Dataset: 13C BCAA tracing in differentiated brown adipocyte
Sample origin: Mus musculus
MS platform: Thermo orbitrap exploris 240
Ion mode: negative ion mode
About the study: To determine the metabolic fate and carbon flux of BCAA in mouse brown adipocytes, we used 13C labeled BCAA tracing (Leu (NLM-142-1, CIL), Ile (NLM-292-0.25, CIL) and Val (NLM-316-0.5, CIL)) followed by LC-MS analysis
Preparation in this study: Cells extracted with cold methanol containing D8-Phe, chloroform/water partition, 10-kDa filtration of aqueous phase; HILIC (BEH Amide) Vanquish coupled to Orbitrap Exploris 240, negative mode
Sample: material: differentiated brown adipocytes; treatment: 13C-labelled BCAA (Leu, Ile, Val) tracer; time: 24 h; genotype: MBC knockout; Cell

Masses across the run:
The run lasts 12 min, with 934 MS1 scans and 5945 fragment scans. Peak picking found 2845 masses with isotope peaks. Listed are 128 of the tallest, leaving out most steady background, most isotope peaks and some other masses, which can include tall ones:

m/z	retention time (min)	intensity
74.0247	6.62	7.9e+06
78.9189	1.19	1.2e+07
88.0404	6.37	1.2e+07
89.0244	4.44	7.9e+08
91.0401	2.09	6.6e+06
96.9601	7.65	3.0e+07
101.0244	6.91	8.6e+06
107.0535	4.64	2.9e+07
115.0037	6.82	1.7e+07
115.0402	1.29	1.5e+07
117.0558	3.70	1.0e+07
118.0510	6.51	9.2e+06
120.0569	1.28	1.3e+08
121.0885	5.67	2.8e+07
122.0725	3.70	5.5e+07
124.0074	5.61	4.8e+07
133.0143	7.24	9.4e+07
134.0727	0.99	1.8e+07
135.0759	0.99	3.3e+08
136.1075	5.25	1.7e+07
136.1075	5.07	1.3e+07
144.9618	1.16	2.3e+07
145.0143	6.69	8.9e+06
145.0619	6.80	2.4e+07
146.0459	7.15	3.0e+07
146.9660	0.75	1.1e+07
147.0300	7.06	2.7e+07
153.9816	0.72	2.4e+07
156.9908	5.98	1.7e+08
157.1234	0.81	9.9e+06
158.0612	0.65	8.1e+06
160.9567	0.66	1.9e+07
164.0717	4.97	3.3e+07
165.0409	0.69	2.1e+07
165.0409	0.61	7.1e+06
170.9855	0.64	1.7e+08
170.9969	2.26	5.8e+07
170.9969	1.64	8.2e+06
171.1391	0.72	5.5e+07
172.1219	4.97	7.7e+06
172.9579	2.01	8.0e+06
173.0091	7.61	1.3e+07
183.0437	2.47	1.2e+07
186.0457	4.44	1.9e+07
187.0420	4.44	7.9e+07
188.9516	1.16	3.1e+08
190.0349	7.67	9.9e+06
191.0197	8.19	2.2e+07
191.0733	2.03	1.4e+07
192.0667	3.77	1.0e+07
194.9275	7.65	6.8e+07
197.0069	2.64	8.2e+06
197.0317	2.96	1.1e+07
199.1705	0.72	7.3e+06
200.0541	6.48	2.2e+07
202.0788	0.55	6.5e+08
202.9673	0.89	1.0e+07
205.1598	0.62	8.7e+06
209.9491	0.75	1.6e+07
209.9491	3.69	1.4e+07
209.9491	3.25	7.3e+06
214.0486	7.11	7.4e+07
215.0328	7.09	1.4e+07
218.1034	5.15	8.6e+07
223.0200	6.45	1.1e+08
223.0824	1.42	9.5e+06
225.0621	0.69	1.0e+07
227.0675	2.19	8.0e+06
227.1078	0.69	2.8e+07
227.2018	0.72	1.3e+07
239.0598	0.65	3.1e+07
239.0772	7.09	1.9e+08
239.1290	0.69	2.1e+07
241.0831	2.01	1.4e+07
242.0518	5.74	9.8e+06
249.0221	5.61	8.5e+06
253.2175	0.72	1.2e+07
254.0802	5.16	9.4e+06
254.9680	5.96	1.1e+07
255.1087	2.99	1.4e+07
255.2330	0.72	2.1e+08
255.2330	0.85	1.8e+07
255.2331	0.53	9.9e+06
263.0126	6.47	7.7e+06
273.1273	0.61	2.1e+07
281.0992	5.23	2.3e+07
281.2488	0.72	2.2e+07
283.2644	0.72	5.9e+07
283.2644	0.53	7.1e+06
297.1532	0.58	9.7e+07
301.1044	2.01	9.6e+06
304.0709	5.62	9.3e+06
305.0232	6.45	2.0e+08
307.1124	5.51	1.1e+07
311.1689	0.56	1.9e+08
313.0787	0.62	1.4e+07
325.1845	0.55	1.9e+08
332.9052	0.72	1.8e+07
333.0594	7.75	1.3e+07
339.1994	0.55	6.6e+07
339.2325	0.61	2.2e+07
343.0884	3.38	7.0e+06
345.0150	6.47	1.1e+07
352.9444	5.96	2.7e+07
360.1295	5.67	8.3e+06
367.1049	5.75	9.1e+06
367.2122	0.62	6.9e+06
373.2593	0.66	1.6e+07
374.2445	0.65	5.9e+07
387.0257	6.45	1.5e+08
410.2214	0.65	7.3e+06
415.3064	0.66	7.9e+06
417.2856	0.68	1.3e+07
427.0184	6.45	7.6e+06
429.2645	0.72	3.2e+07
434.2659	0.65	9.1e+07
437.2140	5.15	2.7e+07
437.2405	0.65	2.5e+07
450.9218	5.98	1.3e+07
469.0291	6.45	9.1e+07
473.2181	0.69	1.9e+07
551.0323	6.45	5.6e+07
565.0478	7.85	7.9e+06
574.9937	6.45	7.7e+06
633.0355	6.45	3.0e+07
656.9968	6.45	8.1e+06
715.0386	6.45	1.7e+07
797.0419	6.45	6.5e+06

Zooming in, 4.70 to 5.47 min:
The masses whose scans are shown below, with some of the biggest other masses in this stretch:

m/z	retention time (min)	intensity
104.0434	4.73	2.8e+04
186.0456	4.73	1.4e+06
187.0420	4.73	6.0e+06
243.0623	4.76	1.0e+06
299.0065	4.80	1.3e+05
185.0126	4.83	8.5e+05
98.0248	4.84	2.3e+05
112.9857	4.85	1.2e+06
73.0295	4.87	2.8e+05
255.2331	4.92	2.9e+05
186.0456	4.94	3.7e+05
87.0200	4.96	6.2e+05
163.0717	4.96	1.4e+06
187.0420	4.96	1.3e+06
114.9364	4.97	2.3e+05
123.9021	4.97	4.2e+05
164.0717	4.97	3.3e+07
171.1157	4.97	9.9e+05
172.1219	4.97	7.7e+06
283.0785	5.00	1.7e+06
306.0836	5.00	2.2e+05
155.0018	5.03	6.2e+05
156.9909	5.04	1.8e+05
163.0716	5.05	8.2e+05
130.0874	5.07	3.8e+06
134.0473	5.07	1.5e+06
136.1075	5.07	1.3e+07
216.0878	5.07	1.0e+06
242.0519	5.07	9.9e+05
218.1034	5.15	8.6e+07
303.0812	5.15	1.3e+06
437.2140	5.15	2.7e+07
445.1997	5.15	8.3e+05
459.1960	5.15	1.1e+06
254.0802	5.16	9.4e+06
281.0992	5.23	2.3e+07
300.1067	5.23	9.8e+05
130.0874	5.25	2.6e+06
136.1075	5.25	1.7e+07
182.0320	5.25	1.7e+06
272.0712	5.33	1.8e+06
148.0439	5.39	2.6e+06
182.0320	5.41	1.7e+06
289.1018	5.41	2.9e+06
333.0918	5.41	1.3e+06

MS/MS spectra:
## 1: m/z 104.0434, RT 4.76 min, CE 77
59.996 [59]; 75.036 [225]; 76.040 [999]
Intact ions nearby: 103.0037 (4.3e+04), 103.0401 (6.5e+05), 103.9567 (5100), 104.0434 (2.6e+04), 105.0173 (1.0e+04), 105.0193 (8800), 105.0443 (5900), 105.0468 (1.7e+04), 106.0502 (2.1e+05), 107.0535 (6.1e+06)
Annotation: Best ion formula, uncertain: C4H7O3-. The selected precursor is its M+1 isotope peak.

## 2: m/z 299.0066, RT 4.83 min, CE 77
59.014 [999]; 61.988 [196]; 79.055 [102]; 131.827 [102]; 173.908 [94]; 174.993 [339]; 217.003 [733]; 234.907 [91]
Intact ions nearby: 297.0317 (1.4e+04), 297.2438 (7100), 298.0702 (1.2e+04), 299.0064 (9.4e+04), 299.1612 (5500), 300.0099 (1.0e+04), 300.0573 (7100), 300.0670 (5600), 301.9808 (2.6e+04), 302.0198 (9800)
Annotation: By mass alone: 79.055 C6H7-, 59.014 C2H3O2-.

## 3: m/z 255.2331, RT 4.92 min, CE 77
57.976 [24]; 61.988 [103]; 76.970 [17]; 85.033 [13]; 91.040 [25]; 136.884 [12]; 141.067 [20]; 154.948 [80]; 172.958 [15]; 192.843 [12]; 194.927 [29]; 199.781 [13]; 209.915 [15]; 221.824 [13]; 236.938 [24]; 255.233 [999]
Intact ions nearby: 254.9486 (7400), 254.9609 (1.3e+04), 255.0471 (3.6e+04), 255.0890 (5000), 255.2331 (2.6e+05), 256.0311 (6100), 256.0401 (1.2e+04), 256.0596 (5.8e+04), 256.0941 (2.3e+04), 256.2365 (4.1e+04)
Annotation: The ion is C16H31O2-.

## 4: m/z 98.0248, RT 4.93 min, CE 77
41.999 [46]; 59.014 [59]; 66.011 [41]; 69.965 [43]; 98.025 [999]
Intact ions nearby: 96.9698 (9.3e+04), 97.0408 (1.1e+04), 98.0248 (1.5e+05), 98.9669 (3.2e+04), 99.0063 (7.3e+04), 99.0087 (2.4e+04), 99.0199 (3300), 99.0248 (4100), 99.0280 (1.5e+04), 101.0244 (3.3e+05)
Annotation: Likely formula C4H5NO2 ([M-H]-, ion C4H4NO2-).
Peaks:
- m/z 41.999 CNO-
- m/z 59.014 C2H3O2-
- m/z 98.025 C4H4NO2- precursor
Structure candidates for C4H5NO2 [M-H]-, most likely first:
- Succinimide, O=C1CCC(=O)N1, p=28%
- methyl cyanoacetate, COC(=O)CC#N, p=5%
- something else, p=67%

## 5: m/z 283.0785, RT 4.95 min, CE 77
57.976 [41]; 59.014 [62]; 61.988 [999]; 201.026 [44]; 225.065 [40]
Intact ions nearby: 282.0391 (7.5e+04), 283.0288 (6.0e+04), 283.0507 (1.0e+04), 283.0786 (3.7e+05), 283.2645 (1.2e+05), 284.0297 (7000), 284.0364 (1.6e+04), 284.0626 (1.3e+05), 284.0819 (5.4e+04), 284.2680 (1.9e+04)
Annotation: By mass alone: 59.014 C2H3O2-. Ranked ion formulas (unconfirmed): C8H15N2O9-, score 0.59.

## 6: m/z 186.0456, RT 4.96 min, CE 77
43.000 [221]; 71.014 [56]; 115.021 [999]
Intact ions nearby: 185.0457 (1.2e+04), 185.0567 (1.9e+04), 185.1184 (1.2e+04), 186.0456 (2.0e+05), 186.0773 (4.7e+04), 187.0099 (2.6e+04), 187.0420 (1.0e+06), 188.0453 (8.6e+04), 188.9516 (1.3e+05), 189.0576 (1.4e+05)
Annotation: Unknown.

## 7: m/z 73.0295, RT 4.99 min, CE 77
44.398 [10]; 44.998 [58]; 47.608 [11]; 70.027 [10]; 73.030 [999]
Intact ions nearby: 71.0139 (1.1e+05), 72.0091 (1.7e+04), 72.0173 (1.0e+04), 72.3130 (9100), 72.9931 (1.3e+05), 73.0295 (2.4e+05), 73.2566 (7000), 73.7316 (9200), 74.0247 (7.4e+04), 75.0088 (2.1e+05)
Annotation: The ion is C3H5O2-.
Peaks:
- m/z 44.998 CHO2-
- m/z 73.030 C3H5O2- precursor
Structure candidates for C3H6O2 [M-H]-, most likely first:
- propionate, CCC(=O)O, p=10%
- Hydroxyacetone, CC(=O)CO, p=5%
- Methyl acetate, COC(C)=O, p=3%
- something else, p=82%

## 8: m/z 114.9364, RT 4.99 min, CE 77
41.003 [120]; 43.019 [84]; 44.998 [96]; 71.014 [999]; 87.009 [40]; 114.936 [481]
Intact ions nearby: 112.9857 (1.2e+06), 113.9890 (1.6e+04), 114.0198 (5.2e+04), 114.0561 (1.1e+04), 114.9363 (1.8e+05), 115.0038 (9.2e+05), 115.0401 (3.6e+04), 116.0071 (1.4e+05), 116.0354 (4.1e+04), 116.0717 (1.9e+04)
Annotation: No annotation. The spectrum may be mixed.

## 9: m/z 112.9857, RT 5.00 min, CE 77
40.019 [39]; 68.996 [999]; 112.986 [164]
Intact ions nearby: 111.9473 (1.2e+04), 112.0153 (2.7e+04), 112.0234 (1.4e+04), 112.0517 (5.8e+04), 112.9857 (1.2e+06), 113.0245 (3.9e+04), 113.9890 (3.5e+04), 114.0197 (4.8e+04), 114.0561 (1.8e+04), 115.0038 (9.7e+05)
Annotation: [M-H]- of C2HF3O2, probably Trifluoroacetic acid, O=C(O)C(F)(F)F. Class: Carboxylic acids and derivatives.
Peaks:
- m/z 68.996 CF3-
- m/z 112.986 C2F3O2- precursor
Structure candidates for C2HF3O2 [M-H]-, most likely first:
- Trifluoroacetic acid, O=C(O)C(F)(F)F, p=82%
- something else, p=18%

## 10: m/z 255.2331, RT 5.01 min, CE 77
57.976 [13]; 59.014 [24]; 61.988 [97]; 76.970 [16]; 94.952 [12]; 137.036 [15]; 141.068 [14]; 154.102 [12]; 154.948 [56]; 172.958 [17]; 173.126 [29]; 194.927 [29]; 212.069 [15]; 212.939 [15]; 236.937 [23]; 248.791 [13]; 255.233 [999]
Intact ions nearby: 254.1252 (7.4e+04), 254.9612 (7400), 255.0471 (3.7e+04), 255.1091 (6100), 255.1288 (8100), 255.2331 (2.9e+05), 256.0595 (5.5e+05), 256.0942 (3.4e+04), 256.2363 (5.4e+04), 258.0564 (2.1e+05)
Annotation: The ion is C16H31O2-.

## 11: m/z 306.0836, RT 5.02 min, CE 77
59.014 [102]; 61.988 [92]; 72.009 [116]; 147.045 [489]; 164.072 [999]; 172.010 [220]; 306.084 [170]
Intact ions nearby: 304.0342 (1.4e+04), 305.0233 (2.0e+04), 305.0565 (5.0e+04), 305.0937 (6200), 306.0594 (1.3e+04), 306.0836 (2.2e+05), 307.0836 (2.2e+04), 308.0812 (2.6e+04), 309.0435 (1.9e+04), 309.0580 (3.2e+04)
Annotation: Ranked ion formulas (unconfirmed): C11H16NO9-, score 0.84. If right, neutral C11H17NO9, [M-H]-. If C11H16NO9-: fragment formulas: 172.010 C2H6NO8-, 164.072 C9H10NO2-, 147.045 C9H7O2-, 72.009 C2H2NO2-, 59.014 C2H3O2-.

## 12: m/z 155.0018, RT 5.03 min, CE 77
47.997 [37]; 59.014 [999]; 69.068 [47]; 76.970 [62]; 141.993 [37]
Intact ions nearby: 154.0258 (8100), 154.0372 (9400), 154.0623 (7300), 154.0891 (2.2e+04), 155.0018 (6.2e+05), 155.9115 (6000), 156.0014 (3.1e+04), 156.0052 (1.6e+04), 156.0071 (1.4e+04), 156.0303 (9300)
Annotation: Best ion formula, uncertain: C3H7O5S-. This scan alone may not settle the call.
Peaks:
- m/z 59.014 C2H3O2-
- m/z 76.970 CHO2S-

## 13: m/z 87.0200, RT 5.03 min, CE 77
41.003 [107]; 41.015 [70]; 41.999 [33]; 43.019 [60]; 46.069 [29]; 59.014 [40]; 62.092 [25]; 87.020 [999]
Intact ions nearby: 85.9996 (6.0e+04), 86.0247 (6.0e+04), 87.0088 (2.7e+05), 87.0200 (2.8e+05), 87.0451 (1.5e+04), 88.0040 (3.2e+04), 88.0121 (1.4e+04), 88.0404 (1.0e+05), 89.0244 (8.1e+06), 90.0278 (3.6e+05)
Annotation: The ion is C2H3N2O2-. The spectrum may be mixed.

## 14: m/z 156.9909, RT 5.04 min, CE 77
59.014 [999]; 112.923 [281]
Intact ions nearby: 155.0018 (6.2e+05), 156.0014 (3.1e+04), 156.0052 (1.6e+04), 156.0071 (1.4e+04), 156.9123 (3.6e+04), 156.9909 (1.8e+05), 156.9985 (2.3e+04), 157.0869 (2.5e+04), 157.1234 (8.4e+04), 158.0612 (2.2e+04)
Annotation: Neutral losses: H3PO4 to 59.014. By mass alone: 59.014 C2H3O2-. The spectrum may be mixed.

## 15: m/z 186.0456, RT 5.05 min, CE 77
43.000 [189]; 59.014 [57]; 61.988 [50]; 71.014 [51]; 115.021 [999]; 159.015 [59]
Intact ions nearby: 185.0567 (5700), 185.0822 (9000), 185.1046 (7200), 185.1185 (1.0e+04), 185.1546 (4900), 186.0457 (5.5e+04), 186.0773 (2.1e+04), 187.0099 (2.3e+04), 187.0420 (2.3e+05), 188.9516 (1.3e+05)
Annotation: No confident match or formula.

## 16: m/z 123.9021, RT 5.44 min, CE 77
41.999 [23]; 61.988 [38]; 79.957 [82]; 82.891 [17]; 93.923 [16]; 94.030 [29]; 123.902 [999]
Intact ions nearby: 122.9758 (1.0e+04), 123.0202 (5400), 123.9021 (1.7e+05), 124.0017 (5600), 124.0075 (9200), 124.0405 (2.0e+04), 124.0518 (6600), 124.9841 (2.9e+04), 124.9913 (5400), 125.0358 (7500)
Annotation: Likely inorganic or metal-containing ion. This scan alone may not settle the call.

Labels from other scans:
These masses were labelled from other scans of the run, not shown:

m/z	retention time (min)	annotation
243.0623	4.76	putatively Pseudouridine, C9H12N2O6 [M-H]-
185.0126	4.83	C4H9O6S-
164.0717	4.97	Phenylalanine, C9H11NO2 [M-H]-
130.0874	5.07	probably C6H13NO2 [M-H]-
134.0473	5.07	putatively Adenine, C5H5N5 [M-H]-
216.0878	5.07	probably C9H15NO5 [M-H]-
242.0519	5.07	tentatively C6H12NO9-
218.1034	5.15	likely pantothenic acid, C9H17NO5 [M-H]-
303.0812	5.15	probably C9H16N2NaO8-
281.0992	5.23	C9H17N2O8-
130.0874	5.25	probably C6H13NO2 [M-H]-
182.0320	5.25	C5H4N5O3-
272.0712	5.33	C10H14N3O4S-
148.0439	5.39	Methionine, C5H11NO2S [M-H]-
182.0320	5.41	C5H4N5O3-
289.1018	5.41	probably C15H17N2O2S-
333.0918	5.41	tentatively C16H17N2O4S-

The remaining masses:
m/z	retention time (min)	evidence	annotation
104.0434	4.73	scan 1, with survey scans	probably an isotope peak of 103.0401
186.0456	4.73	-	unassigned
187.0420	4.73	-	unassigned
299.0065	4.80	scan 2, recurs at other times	unassigned (perhaps background, or a peak's tail)
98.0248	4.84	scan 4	probably C4H5NO2 [M-H]-
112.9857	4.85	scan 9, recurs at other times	likely Trifluoroacetic acid, C2HF3O2 [M-H]-, usually a lab contaminant (perhaps background, or a peak's tail)
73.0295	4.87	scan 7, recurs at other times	C3H5O2- (perhaps background, or a peak's tail)
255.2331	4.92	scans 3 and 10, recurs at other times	probably C16H31O2- (perhaps background, or a peak's tail)
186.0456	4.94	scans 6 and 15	unassigned
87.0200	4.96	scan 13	probably C2H3N2O2- (the spectrum may be mixed)
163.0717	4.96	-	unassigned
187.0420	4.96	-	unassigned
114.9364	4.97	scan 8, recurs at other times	unassigned (perhaps background, or a peak's tail)
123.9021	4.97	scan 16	probably an inorganic or metal-containing ion
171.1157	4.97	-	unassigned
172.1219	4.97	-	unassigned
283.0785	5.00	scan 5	unassigned
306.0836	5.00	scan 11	unassigned
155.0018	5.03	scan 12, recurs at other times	tentatively C3H7O5S- (perhaps background, or a peak's tail)
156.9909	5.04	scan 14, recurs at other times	unassigned (perhaps background, or a peak's tail)
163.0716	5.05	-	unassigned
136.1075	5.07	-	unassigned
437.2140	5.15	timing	probably [2M-H]- of the molecule that gives 218.1034 (likely pantothenic acid)
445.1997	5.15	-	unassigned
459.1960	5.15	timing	probably [2M+Na-2H]- of the molecule that gives 218.1034 (likely pantothenic acid)
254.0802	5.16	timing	probably [M+Cl]- of the molecule that gives 218.1034 (likely pantothenic acid)
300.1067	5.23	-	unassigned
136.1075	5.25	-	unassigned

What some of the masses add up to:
- At 5.15 min, 4 masses probably come from one molecule, likely pantothenic acid (C9H17NO5): 218.1034 [M-H]-, 254.0802 [M+Cl]-, 437.2140 [2M-H]- and 459.1960 [2M+Na-2H]-.